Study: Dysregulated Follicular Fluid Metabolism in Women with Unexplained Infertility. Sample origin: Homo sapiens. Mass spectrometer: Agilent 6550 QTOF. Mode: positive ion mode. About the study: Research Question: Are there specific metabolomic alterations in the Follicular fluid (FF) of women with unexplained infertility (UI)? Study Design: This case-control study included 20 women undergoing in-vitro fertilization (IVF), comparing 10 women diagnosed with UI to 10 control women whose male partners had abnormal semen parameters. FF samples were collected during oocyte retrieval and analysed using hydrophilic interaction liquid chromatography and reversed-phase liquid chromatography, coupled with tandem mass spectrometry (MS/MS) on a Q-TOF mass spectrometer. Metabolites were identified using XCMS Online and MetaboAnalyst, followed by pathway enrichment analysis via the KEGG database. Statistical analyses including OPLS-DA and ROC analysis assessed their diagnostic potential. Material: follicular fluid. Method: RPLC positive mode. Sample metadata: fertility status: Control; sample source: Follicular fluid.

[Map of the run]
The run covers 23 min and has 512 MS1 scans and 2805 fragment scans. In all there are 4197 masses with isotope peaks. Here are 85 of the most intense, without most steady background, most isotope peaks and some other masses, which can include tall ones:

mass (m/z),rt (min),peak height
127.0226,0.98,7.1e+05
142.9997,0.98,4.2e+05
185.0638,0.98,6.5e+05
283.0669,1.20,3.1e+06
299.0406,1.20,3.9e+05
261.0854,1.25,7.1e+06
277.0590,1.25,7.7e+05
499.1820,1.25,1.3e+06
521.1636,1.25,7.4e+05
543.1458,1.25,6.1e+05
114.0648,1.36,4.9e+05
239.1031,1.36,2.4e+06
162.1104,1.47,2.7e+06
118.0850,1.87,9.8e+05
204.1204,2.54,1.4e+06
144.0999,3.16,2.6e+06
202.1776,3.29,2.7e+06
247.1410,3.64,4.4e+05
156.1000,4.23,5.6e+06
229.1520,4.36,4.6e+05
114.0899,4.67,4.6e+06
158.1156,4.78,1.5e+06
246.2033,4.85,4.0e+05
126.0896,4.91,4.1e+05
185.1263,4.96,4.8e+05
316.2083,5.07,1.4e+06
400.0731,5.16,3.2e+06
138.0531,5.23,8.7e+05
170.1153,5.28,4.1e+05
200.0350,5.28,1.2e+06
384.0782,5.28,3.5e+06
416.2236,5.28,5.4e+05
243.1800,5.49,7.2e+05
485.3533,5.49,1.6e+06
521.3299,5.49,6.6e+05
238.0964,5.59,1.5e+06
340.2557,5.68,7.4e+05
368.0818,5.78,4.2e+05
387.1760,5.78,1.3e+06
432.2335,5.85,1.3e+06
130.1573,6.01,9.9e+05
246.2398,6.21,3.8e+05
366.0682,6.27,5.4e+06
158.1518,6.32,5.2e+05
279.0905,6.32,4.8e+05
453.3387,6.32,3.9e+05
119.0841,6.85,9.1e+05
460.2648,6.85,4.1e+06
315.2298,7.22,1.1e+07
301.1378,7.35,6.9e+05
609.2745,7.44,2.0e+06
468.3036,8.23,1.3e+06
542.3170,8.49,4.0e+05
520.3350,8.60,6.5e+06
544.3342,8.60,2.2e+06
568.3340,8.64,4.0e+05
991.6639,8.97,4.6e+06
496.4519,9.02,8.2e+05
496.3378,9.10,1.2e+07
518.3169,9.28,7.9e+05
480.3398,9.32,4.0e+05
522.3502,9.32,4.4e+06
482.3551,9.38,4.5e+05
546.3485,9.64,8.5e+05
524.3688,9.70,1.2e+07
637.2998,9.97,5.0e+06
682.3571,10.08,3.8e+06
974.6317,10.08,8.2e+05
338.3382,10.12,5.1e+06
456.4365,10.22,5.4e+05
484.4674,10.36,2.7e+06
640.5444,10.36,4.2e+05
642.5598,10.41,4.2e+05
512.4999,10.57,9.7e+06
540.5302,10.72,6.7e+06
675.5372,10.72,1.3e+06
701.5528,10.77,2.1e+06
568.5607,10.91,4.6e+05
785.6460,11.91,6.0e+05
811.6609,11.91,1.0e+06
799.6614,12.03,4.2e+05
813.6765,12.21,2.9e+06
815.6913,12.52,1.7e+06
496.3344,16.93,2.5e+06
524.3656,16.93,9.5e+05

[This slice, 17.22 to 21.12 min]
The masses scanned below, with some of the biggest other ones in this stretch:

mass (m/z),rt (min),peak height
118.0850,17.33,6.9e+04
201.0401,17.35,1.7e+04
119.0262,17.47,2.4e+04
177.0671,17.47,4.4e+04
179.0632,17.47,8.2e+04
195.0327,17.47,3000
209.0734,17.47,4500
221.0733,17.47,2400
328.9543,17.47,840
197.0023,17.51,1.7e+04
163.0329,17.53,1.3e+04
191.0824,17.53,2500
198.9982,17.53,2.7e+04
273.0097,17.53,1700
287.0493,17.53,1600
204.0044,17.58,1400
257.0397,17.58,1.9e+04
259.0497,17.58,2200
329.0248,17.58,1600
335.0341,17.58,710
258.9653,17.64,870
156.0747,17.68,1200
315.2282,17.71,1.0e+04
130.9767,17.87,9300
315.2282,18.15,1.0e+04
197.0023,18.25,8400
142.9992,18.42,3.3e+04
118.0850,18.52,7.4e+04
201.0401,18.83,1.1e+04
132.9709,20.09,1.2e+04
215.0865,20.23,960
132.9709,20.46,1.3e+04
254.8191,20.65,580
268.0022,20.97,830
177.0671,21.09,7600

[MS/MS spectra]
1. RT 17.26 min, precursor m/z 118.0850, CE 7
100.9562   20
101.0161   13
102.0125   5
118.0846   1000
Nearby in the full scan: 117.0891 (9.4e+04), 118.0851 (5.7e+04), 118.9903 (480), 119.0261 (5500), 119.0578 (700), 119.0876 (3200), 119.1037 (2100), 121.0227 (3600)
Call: Best ion formula, uncertain: C5H12NO2+.

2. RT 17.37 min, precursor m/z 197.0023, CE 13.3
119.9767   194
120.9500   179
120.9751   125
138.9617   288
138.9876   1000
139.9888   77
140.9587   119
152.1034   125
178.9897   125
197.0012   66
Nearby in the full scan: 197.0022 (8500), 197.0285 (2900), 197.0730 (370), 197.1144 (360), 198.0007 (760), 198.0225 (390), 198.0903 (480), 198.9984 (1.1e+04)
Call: Reads as inorganic or metal-containing ion. A better scan would help confirm this.

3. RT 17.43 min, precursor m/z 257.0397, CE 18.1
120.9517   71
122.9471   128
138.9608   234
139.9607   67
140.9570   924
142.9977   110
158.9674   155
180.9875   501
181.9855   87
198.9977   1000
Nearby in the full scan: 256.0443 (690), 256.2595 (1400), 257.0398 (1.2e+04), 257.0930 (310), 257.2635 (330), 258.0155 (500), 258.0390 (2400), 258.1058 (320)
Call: Formula candidates: C7H14O8P+ 0.45; C10H13N2O2S2+ 0.41.

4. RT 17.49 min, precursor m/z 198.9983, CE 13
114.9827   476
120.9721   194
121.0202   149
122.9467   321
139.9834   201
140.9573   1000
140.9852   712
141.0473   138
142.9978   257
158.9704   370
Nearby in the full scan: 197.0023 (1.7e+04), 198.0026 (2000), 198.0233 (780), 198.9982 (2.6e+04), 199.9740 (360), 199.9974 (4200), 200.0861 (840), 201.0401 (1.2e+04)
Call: Reads as inorganic or metal-containing ion. A better scan would help confirm this.

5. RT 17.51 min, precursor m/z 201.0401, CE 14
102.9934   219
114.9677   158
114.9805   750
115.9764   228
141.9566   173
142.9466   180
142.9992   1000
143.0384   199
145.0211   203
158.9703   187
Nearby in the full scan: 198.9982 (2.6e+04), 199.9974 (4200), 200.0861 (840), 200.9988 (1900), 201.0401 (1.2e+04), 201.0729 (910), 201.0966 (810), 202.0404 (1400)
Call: Formula candidates: C8H10ClN2O2+ 0.14.

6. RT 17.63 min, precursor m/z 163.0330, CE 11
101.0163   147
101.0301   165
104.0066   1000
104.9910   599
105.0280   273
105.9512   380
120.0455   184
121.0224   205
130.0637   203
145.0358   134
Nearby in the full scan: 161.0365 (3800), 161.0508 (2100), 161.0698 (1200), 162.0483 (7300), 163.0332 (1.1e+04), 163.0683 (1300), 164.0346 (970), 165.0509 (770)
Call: Neutral losses: C2H2O to 121.0224.

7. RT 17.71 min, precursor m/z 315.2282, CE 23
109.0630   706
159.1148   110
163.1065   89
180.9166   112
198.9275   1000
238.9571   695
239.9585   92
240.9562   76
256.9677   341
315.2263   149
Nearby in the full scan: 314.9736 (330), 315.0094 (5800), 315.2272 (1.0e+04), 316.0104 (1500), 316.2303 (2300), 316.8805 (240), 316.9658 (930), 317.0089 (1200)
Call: Best ion formula, uncertain: C21H31O2+. The call may need more than this one scan. Much of the strong signal is not assigned to this ion.

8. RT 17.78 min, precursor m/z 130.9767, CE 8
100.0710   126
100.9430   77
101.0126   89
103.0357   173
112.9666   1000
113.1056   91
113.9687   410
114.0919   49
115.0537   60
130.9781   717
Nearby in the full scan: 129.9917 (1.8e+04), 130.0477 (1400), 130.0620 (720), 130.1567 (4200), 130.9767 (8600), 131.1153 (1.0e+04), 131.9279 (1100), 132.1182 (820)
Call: Reads as inorganic or metal-containing ion. A better scan would help confirm this. The spectrum may be mixed.

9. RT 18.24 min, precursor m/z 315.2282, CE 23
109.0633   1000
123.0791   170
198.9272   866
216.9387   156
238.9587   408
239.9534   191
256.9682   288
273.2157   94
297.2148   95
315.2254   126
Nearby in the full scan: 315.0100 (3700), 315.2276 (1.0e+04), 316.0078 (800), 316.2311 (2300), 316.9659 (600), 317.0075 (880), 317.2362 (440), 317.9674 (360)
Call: [M+H]+ of C21H30O2, probably progesterone, CC(=O)C1CCC2C3CCC4=CC(=O)CCC4(C)C3CCC12C. Much of the strong signal is not assigned to this ion.

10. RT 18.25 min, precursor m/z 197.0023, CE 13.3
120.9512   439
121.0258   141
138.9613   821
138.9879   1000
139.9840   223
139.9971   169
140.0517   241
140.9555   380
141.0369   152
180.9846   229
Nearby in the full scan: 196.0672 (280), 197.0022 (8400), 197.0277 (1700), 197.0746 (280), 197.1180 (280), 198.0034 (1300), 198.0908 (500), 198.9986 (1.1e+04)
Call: Unknown.

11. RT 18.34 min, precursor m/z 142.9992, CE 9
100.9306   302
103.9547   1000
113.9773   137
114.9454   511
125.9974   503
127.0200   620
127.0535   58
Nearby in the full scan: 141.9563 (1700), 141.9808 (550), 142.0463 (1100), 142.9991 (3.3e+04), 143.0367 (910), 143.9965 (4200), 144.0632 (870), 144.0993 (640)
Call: Reads as inorganic or metal-containing ion. A better scan would help confirm this.

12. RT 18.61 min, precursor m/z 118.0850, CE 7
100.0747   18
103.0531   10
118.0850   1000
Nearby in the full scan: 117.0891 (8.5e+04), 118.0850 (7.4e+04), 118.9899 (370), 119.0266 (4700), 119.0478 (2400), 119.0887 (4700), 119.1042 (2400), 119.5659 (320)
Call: Ion formula C5H12NO2+; adduct and structure open. A better scan would help confirm this.
Peak formulas, by exact mass:
118.0850 = C5H12NO2+ precursor
100.0747 = C5H10NO+

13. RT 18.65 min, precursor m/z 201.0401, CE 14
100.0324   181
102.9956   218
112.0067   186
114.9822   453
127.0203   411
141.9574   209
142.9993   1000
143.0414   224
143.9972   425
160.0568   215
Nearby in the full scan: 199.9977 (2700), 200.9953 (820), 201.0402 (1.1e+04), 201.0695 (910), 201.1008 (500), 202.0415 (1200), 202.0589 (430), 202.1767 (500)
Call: No annotation.

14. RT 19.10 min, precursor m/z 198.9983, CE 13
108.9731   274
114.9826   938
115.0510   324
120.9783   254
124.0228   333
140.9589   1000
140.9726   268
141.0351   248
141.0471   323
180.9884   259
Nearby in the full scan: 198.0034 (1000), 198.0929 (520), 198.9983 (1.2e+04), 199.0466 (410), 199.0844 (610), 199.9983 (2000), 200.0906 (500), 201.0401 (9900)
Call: Neutral losses: H2O to 180.9884.

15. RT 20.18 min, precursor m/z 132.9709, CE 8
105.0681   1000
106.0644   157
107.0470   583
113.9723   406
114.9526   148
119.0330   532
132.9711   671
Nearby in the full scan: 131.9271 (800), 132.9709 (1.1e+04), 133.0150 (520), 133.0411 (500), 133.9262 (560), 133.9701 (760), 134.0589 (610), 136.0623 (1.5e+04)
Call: Unassigned.

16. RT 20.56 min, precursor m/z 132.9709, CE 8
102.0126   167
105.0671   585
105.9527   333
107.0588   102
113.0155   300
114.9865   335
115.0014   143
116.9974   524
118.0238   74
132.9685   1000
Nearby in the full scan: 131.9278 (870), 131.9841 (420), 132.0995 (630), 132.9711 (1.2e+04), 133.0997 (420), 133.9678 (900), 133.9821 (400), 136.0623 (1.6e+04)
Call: Unassigned.

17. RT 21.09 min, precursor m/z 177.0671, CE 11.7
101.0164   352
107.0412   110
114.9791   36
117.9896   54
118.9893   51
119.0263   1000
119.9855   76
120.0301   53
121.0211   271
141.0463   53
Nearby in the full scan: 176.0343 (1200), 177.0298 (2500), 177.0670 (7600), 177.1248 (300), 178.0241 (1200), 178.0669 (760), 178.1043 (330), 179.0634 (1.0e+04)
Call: Formula candidates: C6H13N2O2S+ 0.09.

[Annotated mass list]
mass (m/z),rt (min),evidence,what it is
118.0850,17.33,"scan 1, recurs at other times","tentatively C5H12NO2+ (perhaps background, or a peak's tail)"
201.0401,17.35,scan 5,not assigned
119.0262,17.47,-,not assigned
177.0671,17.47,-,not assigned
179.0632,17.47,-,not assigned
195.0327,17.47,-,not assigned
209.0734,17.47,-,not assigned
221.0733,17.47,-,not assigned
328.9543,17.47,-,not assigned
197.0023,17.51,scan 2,probably an inorganic or metal-containing ion
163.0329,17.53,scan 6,not assigned
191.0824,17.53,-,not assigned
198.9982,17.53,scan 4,probably an inorganic or metal-containing ion
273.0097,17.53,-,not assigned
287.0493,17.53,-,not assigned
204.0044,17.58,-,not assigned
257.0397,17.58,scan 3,not assigned
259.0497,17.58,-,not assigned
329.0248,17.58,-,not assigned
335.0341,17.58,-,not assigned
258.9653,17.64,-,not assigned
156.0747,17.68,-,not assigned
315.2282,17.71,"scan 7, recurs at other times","tentatively C21H31O2+ (the spectrum may be mixed) (perhaps background, or a peak's tail)"
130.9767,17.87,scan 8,probably an inorganic or metal-containing ion
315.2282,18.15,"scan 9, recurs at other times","likely progesterone, C21H30O2 [M+H]+ (the spectrum may be mixed) (perhaps background, or a peak's tail)"
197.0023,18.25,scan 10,not assigned
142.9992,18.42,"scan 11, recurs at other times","probably an inorganic or metal-containing ion (perhaps background, or a peak's tail)"
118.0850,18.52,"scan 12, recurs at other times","probably C5H12NO2+ (perhaps background, or a peak's tail)"
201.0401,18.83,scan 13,not assigned
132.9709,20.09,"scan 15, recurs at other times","not assigned (perhaps background, or a peak's tail)"
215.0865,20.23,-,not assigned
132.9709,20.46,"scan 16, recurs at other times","not assigned (perhaps background, or a peak's tail)"
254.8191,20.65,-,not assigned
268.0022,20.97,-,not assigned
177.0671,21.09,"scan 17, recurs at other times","not assigned (perhaps background, or a peak's tail)"